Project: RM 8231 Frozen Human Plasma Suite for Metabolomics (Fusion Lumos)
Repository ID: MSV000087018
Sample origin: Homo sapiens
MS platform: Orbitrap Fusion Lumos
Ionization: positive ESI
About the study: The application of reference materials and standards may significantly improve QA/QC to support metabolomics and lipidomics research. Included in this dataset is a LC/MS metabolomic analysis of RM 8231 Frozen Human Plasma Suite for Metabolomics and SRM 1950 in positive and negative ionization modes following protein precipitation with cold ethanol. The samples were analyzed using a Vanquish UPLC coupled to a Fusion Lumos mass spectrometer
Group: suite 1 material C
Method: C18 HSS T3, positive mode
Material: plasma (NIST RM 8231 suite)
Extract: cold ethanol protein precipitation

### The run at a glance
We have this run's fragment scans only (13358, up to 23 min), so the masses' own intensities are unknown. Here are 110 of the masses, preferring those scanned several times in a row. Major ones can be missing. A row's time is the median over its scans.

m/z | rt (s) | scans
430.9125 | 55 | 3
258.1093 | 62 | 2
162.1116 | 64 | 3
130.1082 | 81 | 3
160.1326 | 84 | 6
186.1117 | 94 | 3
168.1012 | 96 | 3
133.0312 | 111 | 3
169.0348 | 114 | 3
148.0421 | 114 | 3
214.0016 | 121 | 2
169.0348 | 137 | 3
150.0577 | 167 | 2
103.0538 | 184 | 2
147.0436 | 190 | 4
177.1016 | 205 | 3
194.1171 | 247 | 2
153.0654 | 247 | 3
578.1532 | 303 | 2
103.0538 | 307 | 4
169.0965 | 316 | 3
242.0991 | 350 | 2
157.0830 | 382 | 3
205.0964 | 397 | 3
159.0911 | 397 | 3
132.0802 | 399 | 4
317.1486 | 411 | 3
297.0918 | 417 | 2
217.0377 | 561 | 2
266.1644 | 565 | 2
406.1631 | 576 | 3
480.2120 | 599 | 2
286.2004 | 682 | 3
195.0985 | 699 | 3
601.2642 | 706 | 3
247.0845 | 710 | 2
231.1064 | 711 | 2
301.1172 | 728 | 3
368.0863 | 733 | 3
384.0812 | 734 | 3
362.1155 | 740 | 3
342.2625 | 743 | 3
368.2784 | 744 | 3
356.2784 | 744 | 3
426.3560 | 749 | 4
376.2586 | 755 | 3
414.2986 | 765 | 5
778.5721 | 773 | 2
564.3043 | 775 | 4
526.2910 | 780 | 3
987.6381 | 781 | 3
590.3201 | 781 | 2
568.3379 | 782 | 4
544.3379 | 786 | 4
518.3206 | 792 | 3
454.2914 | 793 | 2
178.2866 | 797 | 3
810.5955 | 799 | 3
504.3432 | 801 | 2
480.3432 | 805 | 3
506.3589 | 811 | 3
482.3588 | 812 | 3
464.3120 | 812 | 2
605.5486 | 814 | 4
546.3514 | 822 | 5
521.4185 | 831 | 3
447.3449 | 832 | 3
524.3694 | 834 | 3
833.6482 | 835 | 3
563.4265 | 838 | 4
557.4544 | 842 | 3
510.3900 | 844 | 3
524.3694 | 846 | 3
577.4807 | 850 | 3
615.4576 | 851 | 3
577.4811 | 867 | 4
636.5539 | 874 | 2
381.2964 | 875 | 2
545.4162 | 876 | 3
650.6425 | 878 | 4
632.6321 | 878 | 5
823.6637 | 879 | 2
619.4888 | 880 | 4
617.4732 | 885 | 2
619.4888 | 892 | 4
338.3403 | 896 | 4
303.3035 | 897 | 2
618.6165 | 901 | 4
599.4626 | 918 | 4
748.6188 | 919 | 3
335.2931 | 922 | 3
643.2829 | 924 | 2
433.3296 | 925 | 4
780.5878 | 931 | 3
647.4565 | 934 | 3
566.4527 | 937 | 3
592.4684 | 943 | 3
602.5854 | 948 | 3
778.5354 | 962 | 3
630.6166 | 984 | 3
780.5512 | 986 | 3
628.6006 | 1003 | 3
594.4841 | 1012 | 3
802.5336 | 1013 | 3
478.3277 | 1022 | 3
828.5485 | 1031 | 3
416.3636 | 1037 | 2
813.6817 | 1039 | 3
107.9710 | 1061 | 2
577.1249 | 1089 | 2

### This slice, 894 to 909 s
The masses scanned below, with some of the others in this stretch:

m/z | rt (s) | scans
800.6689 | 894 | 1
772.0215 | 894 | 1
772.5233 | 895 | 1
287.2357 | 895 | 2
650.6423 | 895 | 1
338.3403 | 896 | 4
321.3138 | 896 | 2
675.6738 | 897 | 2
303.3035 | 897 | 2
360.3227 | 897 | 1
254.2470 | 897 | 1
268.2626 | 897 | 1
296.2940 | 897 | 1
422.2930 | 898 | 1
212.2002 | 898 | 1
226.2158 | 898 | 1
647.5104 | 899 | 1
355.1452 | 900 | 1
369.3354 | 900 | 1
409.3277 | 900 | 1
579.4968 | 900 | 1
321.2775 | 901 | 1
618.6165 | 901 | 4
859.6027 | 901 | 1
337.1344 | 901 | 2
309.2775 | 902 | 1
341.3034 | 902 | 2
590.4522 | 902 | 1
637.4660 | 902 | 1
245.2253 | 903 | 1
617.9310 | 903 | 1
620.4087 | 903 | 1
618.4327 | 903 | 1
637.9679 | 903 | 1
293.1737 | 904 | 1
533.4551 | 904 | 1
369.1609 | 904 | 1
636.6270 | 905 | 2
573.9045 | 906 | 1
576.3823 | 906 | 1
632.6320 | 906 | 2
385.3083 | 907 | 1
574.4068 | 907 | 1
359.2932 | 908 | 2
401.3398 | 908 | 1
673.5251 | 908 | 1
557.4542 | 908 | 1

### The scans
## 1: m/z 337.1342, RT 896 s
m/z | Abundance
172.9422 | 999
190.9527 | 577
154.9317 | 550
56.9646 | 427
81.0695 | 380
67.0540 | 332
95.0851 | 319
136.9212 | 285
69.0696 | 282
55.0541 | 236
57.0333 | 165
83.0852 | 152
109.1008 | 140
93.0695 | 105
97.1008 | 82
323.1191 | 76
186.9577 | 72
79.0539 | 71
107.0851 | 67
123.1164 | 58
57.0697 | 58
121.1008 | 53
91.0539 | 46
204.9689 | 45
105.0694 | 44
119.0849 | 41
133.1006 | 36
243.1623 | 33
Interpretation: Fragments with one fitting formula: 123.1164 C9H15+, 121.1008 C9H13+, 109.1008 C8H13+, 107.0851 C8H11+, 97.1008 C7H13+, 95.0851 C7H11+, 93.0695 C7H9+, 83.0852 C6H11+, 81.0695 C6H9+, 79.0539 C6H7+, 69.0696 C5H9+, 67.0540 C5H7+, 57.0697 C4H9+, 57.0333 C3H5O+, 55.0541 C4H7+. No formula scored well. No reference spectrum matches.

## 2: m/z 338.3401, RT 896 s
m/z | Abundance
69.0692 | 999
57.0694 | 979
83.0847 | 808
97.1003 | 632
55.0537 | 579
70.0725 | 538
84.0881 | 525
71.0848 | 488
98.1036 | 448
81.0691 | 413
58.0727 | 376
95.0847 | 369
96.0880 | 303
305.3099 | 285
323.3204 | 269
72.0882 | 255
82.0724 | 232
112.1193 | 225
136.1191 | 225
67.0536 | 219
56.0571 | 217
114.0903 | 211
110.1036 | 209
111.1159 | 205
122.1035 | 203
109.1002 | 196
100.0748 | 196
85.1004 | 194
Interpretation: The ion is C22H44NO+. Possibly formed in the source. (p = 0.98).
Peaks: 55.0537: C4H7+; 57.0694: C4H9+; 67.0536: C5H7+; 69.0692: C5H9+; 71.0848: C5H11+; 81.0691: C6H9+; 83.0847: C6H11+; 85.1004: C6H13+; 95.0847: C7H11+; 97.1003: C7H13+; 100.0748: C5H10NO+; 109.1002: C8H13+; 111.1159: C8H15+; 114.0903: C6H12NO+

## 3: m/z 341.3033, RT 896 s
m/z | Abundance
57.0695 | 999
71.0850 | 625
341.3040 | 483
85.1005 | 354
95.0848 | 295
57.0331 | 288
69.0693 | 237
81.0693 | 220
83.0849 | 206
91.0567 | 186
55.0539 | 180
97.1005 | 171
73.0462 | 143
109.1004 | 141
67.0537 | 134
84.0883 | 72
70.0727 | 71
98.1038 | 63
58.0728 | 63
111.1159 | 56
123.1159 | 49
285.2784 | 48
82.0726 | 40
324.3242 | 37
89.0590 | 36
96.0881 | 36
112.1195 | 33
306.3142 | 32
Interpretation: Likely the lipid MG 18:0 (C21H42O4, [M+H-H2O]+). (p = 0.80).
Peaks: 55.0539: C4H7+; 57.0331: C3H5O+; 57.0695: C4H9+; 67.0537: C5H7+; 69.0693: C5H9+; 71.0850: C5H11+; 81.0693: C6H9+; 83.0849: C6H11+; 85.1005: C6H13+; 95.0848: C7H11+; 97.1005: C7H13+; 109.1004: C8H13+; 111.1159: C8H15+; 123.1159: C9H15+; 341.3040: precursor

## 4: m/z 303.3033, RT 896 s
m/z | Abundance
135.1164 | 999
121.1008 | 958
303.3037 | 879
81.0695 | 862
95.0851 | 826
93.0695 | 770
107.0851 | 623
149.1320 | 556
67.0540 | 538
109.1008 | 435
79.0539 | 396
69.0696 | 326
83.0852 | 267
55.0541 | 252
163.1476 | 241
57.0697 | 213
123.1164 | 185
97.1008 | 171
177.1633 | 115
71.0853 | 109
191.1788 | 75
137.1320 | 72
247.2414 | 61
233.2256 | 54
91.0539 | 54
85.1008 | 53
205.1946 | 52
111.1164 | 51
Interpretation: The ion is C22H39+. Possibly formed in the source. (p = 0.98).
Peaks: 55.0541: C4H7+; 57.0697: C4H9+; 67.0540: C5H7+; 69.0696: C5H9+; 71.0853: C5H11+; 79.0539: C6H7+; 81.0695: C6H9+; 83.0852: C6H11+; 85.1008: C6H13+; 91.0539: C7H7+; 93.0695: C7H9+; 95.0851: C7H11+; 97.1008: C7H13+; 107.0851: C8H11+; 109.1008: C8H13+; 111.1164: C8H15+; 121.1008: C9H13+; 123.1164: C9H15+; 135.1164: C10H15+; 137.1320: C10H17+; 149.1320: C11H17+; 163.1476: C12H19+; 177.1633: C13H21+; 191.1788: C14H23+; 205.1946: C15H25+; 233.2256: C17H29+; 303.3037: precursor

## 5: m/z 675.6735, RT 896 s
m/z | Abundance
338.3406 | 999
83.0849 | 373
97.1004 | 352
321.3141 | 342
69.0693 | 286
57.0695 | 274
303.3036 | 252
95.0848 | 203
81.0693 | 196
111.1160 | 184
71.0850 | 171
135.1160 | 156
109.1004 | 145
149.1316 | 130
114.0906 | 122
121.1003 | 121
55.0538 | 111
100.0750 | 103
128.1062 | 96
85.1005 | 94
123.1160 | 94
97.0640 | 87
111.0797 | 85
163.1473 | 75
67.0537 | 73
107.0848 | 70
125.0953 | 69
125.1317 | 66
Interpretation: The ion is C44H87N2O2+. (p = 0.99).
Peaks: 55.0538: C4H7+; 57.0695: C4H9+; 67.0537: C5H7+; 69.0693: C5H9+; 71.0850: C5H11+; 81.0693: C6H9+; 83.0849: C6H11+; 85.1005: C6H13+; 95.0848: C7H11+; 97.0640: C6H9O+; 97.1004: C7H13+; 100.0750: C5H10NO+; 107.0848: C8H11+; 109.1004: C8H13+; 111.0797: C7H11O+; 111.1160: C8H15+; 114.0906: C6H12NO+; 121.1003: C9H13+; 123.1160: C9H15+; 125.0953: C8H13O+; 125.1317: C9H17+; 128.1062: C7H14NO+; 135.1160: C10H15+; 149.1316: C11H17+; 163.1473: C12H19+; 303.3036: C22H39+; 338.3406: C22H44NO+

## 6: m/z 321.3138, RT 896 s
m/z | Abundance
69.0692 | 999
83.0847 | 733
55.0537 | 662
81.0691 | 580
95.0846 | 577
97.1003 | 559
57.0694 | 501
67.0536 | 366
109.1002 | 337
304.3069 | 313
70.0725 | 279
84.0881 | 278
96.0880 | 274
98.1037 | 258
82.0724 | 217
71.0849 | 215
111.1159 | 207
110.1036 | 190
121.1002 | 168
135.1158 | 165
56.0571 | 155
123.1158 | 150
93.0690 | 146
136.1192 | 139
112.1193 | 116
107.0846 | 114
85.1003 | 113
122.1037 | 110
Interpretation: The ion is C22H41O+. Possibly formed in the source. (p = 1.00).
Peaks: 55.0537: C4H7+; 57.0694: C4H9+; 67.0536: C5H7+; 69.0692: C5H9+; 71.0849: C5H11+; 81.0691: C6H9+; 83.0847: C6H11+; 85.1003: C6H13+; 93.0690: C7H9+; 95.0846: C7H11+; 97.1003: C7H13+; 107.0846: C8H11+; 109.1002: C8H13+; 111.1159: C8H15+; 121.1002: C9H13+; 123.1158: C9H15+; 135.1158: C10H15+

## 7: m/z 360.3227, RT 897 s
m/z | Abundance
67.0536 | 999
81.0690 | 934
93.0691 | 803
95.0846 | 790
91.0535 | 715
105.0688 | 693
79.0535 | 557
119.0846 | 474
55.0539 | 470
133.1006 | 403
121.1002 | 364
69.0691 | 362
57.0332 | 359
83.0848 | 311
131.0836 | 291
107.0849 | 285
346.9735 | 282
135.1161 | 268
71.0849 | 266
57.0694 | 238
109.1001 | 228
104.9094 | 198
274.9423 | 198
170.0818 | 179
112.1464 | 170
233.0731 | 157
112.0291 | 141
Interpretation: The ion is C22H43NNaO+. This ion alone may not settle the call. (p = 0.95).
Peaks: 55.0539: C4H7+; 57.0332: C3H5O+; 57.0694: C4H9+; 67.0536: C5H7+; 69.0691: C5H9+; 71.0849: C5H11+; 79.0535: C6H7+; 81.0690: C6H9+; 83.0848: C6H11+; 91.0535: C7H7+; 93.0691: C7H9+; 95.0846: C7H11+; 105.0688: C8H9+; 107.0849: C8H11+; 109.1001: C8H13+; 119.0846: C9H11+; 121.1002: C9H13+; 133.1006: C10H13+; 135.1161: C10H15+

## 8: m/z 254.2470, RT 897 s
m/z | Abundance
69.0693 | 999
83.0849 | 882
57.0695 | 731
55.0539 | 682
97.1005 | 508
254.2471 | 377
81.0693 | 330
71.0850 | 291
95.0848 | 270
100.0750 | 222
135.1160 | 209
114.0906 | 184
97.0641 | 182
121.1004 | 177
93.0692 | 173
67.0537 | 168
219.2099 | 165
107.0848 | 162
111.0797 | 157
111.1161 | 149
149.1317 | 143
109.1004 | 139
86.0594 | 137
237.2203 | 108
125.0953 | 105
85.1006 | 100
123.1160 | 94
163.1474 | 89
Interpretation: A weak lead: FA 16:1 amide, C16H31NO, [M+H]+. (p = 0.66).
Peaks: 55.0539: C4H7+; 57.0695: C4H9+; 67.0537: C5H7+; 69.0693: C5H9+; 71.0850: C5H11+; 81.0693: C6H9+; 83.0849: C6H11+; 85.1006: C6H13+; 86.0594: C4H8NO+; 93.0692: C7H9+; 95.0848: C7H11+; 97.0641: C6H9O+; 97.1005: C7H13+; 100.0750: C5H10NO+; 107.0848: C8H11+; 109.1004: C8H13+; 111.0797: C7H11O+; 111.1161: C8H15+; 114.0906: C6H12NO+; 121.1004: C9H13+; 123.1160: C9H15+; 125.0953: C8H13O+; 135.1160: C10H15+; 219.2099: C16H27+; 237.2203: C16H29O+; 254.2471: precursor

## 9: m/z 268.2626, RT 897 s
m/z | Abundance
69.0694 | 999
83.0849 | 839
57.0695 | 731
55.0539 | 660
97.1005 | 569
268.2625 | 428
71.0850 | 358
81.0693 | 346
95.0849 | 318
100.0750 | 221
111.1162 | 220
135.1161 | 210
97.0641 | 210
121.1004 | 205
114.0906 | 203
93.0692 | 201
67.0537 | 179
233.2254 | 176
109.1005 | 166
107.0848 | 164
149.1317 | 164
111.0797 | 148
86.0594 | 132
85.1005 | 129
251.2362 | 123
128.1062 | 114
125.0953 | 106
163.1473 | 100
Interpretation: Level 3: related to FA 18:1 amide, with -CH2 (-14.0157 Da). So [M+H]+ of C17H33NO. Reads as one CH2 fewer (demethylated form or lower homolog).
Peaks: 55.0539: C4H7+; 57.0695: C4H9+; 67.0537: C5H7+; 69.0694: C5H9+; 71.0850: C5H11+; 81.0693: C6H9+; 83.0849: C6H11+; 85.1005: C6H13+; 86.0594: C4H8NO+; 93.0692: C7H9+; 95.0849: C7H11+; 97.0641: C6H9O+; 97.1005: C7H13+; 100.0750: C5H10NO+; 107.0848: C8H11+; 109.1005: C8H13+; 111.0797: C7H11O+; 111.1162: C8H15+; 114.0906: C6H12NO+; 121.1004: C9H13+; 125.0953: C8H13O+; 128.1062: C7H14NO+; 135.1161: C10H15+; 233.2254: C17H29+; 251.2362: C17H31O+; 268.2625: precursor

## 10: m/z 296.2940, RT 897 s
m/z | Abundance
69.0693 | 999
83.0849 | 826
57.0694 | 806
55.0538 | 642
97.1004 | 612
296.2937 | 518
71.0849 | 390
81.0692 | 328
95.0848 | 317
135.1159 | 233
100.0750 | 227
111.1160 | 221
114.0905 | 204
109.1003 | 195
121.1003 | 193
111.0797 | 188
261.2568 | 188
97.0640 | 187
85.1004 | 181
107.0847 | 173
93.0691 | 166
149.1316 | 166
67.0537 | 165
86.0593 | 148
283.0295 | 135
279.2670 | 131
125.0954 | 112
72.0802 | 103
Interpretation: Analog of FA 18:1 amide; mass difference +14.0157, +CH2. That gives C19H37NO ([M+H]+). Suggests one more CH2 (methylated form or homolog).
Peaks: 55.0538: C4H7+; 57.0694: C4H9+; 67.0537: C5H7+; 69.0693: C5H9+; 71.0849: C5H11+; 72.0802: C4H10N+; 81.0692: C6H9+; 83.0849: C6H11+; 85.1004: C6H13+; 86.0593: C4H8NO+; 93.0691: C7H9+; 95.0848: C7H11+; 97.0640: C6H9O+; 97.1004: C7H13+; 100.0750: C5H10NO+; 107.0847: C8H11+; 109.1003: C8H13+; 111.0797: C7H11O+; 111.1160: C8H15+; 114.0905: C6H12NO+; 121.1003: C9H13+; 125.0954: C8H13O+; 135.1159: C10H15+; 149.1316: C11H17+; 261.2568: C19H33+; 279.2670: C19H35O+; 296.2937: precursor

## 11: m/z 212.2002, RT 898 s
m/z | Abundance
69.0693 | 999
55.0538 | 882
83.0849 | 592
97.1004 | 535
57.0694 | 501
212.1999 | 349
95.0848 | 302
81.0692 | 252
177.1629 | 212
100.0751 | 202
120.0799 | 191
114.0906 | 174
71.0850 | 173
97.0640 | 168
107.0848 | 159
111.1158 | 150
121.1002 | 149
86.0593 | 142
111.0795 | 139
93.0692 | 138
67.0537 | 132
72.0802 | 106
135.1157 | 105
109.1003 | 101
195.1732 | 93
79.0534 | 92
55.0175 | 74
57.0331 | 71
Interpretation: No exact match. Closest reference: N-Octyl-2-pyrrolidone, CCCCCCCCN1CCCC1=O ([M+H]+ 198.1852), shifted by +14.0157 (+CH2). Ion C13H26NO+, neutral C13H25NO. Probably one more CH2 (methylated form or homolog); the site is not known. The formula is firmer than the structure.
Peaks: 55.0538: C4H7+; 57.0694: C4H9+; 67.0537: C5H7+; 69.0693: C5H9+; 71.0850: C5H11+; 72.0802: C4H10N+; 79.0534: C6H7+; 81.0692: C6H9+; 83.0849: C6H11+; 86.0593: C4H8NO+; 93.0692: C7H9+; 95.0848: C7H11+; 97.0640: C6H9O+; 97.1004: C7H13+; 100.0751: C5H10NO+; 107.0848: C8H11+; 109.1003: C8H13+; 111.0795: C7H11O+; 111.1158: C8H15+; 114.0906: C6H12NO+; 135.1157: C10H15+; 212.1999: precursor

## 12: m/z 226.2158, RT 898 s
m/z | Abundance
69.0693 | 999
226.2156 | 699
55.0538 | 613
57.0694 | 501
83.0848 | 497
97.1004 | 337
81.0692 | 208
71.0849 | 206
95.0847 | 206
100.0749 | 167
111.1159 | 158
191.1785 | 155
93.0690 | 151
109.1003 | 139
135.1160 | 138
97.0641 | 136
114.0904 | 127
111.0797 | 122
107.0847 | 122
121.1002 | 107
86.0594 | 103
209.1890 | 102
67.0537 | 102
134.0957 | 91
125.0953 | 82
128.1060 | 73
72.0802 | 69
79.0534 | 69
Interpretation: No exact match. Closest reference: FA 14:1 ([M+H]+ 227.2006), shifted by -0.9840 (+HN -O). That gives C14H27NO ([M+H]+). Reads as O replaced by NH (such as acid to amide).
Peaks: 55.0538: C4H7+; 57.0694: C4H9+; 67.0537: C5H7+; 69.0693: C5H9+; 71.0849: C5H11+; 72.0802: C4H10N+; 79.0534: C6H7+; 81.0692: C6H9+; 83.0848: C6H11+; 93.0690: C7H9+; 95.0847: C7H11+; 97.0641: C6H9O+; 97.1004: C7H13+; 100.0749: C5H10NO+; 107.0847: C8H11+; 109.1003: C8H13+; 111.0797: C7H11O+; 111.1159: C8H15+; 114.0904: C6H12NO+; 121.1002: C9H13+; 125.0953: C8H13O+; 191.1785: C14H23+; 209.1890: C14H25O+; 226.2156: precursor

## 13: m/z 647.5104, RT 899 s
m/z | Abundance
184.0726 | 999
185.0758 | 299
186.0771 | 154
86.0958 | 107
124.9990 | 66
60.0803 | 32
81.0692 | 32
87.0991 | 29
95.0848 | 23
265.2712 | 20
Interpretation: Fragments are those of a sphingomyelin. Mass fits SM 30:1;O2, C35H71N2O6P, as [M+H]+.
Peaks: 86.0958: C5H12N+; 124.9990: C2H6O4P+; 184.0726: C5H15NO4P+

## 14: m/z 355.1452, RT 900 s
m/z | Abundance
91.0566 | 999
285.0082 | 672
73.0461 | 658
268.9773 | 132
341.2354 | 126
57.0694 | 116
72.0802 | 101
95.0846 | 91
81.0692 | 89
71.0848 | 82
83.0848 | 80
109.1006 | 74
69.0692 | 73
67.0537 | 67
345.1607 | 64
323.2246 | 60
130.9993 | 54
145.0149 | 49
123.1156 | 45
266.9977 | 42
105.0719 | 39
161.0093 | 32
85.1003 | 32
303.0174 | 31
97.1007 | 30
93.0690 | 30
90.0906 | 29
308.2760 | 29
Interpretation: Reads as siloxane background ion. (p = 0.95)

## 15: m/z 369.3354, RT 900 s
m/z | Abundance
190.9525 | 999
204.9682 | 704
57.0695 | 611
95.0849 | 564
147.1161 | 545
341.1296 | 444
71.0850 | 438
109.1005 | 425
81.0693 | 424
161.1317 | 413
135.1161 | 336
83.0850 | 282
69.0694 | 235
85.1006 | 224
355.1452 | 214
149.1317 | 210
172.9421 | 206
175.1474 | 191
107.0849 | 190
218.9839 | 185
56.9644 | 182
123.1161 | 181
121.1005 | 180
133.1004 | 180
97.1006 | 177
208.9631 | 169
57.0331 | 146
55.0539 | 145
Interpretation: The ion is C23H45O3+. This scan alone may not settle the call. (p = 0.95).
Peaks: 55.0539: C4H7+; 57.0331: C3H5O+; 57.0695: C4H9+; 69.0694: C5H9+; 71.0850: C5H11+; 81.0693: C6H9+; 83.0850: C6H11+; 85.1006: C6H13+; 95.0849: C7H11+; 97.1006: C7H13+; 107.0849: C8H11+; 109.1005: C8H13+; 121.1005: C9H13+; 123.1161: C9H15+; 133.1004: C10H13+; 135.1161: C10H15+; 147.1161: C11H15+; 149.1317: C11H17+; 161.1317: C12H17+; 175.1474: C13H19+

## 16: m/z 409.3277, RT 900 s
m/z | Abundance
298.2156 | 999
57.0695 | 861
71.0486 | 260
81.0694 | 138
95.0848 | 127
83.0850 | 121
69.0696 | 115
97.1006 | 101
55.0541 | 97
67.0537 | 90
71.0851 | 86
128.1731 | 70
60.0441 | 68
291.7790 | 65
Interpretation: Fragments with one fitting formula: 97.1006 C7H13+, 95.0848 C7H11+, 83.0850 C6H11+, 81.0694 C6H9+, 71.0851 C5H11+, 71.0486 C4H7O+, 69.0696 C5H9+, 67.0537 C5H7+, 60.0441 C2H6NO+, 57.0695 C4H9+, 55.0541 C4H7+. No formula scored well. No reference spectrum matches.

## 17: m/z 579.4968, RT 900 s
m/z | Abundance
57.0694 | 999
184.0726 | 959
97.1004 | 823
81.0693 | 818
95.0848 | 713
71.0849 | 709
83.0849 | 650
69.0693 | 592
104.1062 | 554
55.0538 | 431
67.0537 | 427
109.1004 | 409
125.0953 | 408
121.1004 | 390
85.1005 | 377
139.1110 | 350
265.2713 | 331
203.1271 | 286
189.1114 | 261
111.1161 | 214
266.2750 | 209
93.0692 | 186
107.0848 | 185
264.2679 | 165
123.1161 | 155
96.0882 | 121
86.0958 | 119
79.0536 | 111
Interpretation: Ranked ion formulas (unconfirmed): C37H63N4O+, score 0.63. If right, neutral C37H62N4O, [M+H]+. Under C37H63N4O+: assigned ions: 203.1271 C11H15N4+, 189.1114 C10H13N4+, 139.1110 C9H15O+, 125.0953 C8H13O+, 123.1161 C9H15+, 121.1004 C9H13+, 111.1161 C8H15+, 109.1004 C8H13+, 107.0848 C8H11+, 104.1062 C5H14NO+, 97.1004 C7H13+, 95.0848 C7H11+, 93.0692 C7H9+, 86.0958 C5H12N+, 85.1005 C6H13+, 83.0849 C6H11+, 81.0693 C6H9+, 79.0536 C6H7+, 71.0849 C5H11+, 69.0693 C5H9+, 67.0537 C5H7+, 57.0694 C4H9+, 55.0538 C4H7+. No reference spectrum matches.

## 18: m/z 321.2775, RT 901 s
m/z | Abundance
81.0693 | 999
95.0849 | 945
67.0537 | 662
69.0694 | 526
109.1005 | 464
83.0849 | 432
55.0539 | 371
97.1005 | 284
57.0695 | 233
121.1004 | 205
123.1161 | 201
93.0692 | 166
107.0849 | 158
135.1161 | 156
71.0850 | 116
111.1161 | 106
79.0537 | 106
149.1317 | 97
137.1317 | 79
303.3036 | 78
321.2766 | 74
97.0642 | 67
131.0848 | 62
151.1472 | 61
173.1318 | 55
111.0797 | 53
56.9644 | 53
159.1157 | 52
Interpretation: A weak lead: FA 20:2;O methyl ester, C21H38O3, [M+H-H2O]+. (p = 0.84).
Peaks: 55.0539: C4H7+; 57.0695: C4H9+; 67.0537: C5H7+; 69.0694: C5H9+; 71.0850: C5H11+; 79.0537: C6H7+; 81.0693: C6H9+; 83.0849: C6H11+; 93.0692: C7H9+; 95.0849: C7H11+; 97.0642: C6H9O+; 97.1005: C7H13+; 107.0849: C8H11+; 109.1005: C8H13+; 111.0797: C7H11O+; 111.1161: C8H15+; 121.1004: C9H13+; 123.1161: C9H15+; 131.0848: C10H11+; 135.1161: C10H15+; 137.1317: C10H17+; 149.1317: C11H17+; 151.1472: C11H19+; 159.1157: C12H15+; 173.1318: C13H17+; 321.2766: precursor

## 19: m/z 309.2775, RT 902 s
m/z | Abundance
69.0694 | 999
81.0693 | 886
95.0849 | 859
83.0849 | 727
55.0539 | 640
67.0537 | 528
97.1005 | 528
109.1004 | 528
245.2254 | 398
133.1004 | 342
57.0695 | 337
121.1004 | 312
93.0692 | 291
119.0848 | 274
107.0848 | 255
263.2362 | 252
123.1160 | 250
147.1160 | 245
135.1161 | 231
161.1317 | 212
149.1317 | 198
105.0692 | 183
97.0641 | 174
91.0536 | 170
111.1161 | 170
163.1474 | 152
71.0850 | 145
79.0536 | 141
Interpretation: C20H37O2+; most likely C20H36O2 as [M+H]+. No structure assigned. (p = 0.70).
Peaks: 55.0539: C4H7+; 57.0695: C4H9+; 67.0537: C5H7+; 69.0694: C5H9+; 71.0850: C5H11+; 79.0536: C6H7+; 81.0693: C6H9+; 83.0849: C6H11+; 91.0536: C7H7+; 93.0692: C7H9+; 95.0849: C7H11+; 97.0641: C6H9O+; 97.1005: C7H13+; 105.0692: C8H9+; 107.0848: C8H11+; 109.1004: C8H13+; 111.1161: C8H15+; 119.0848: C9H11+; 121.1004: C9H13+; 123.1160: C9H15+; 133.1004: C10H13+; 135.1161: C10H15+; 147.1160: C11H15+; 149.1317: C11H17+; 161.1317: C12H17+; 163.1474: C12H19+; 245.2254: C18H29+

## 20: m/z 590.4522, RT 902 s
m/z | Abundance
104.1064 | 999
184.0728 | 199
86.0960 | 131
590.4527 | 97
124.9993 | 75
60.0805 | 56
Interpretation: The ion is C32H65NO6P+. (p = 0.98). Likely class: Glycerophospholipids.
Peaks: 60.0805: C3H10N+; 86.0960: C5H12N+; 104.1064: C5H14NO+; 124.9993: C2H6O4P+; 184.0728: C5H15NO4P+; 590.4527: precursor

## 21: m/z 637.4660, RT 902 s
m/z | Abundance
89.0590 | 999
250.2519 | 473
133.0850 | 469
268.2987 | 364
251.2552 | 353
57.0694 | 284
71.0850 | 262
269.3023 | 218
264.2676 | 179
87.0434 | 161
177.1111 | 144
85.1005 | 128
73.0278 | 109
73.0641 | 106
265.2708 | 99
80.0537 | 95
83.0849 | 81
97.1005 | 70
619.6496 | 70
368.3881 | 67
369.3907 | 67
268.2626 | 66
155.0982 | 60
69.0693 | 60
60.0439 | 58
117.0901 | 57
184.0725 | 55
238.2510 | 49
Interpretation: Fragments with one fitting formula: 133.0850 C6H13O3+, 117.0901 C6H13O2+, 97.1005 C7H13+, 89.0590 C4H9O2+, 87.0434 C4H7O2+, 85.1005 C6H13+, 83.0849 C6H11+, 73.0641 C4H9O+, 73.0278 C3H5O2+, 71.0850 C5H11+, 69.0693 C5H9+, 60.0439 C2H6NO+, 57.0694 C4H9+. Often a marker: 133.0850 (polyethylene glycol unit), 89.0590 (polyethylene glycol unit); isomers are possible. No formula scored well. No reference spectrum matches.

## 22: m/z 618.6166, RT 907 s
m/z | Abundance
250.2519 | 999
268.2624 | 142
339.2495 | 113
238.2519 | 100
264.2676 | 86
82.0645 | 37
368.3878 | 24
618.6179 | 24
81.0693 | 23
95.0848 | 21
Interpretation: Best ion formula, uncertain: C41H80NO2+. This scan alone may not settle the call. (p = 0.71).
Peaks: 238.2519: C16H32N+; 250.2519: C17H32N+; 264.2676: C18H34N+; 268.2624: C17H34NO+; 618.6179: precursor

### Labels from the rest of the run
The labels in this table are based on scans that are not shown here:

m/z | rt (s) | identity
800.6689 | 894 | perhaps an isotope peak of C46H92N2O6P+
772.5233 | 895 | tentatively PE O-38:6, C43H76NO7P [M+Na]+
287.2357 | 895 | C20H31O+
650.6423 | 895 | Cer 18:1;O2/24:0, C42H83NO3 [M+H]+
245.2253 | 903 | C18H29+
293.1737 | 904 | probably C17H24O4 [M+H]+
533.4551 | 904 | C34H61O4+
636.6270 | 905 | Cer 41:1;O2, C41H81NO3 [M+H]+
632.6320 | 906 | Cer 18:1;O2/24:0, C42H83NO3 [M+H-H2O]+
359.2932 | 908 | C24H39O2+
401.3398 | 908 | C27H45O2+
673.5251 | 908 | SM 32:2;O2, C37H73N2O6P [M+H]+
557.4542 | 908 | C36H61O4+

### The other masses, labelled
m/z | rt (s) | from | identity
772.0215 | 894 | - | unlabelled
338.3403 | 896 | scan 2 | C22H44NO+
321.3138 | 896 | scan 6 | C22H41O+
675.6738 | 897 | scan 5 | C44H87N2O2+
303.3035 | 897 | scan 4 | C22H39+
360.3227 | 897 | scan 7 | probably C22H43NNaO+
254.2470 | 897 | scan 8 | tentatively FA 16:1 amide, C16H31NO [M+H]+, usually a lab contaminant
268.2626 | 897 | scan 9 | probably C17H33NO [M+H]+
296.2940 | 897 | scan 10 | probably C19H37NO [M+H]+
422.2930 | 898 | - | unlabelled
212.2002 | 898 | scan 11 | probably C13H25NO [M+H]+
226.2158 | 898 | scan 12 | probably C14H27NO [M+H]+
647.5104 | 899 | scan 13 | SM 30:1;O2, C35H71N2O6P [M+H]+
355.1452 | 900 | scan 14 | probably a siloxane background ion
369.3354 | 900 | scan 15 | probably C23H45O3+
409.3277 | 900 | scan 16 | unlabelled
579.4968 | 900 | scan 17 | unlabelled
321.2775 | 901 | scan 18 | tentatively FA 20:2;O methyl ester, C21H38O3 [M+H-H2O]+
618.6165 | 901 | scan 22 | tentatively C41H80NO2+
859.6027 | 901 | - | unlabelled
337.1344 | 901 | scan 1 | unlabelled
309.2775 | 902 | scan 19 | probably C20H36O2 [M+H]+
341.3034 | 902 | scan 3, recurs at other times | likely MG 18:0, C21H42O4 [M+H-H2O]+ (perhaps background, or a peak's tail)
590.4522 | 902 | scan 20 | C32H65NO6P+
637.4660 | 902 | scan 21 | unlabelled
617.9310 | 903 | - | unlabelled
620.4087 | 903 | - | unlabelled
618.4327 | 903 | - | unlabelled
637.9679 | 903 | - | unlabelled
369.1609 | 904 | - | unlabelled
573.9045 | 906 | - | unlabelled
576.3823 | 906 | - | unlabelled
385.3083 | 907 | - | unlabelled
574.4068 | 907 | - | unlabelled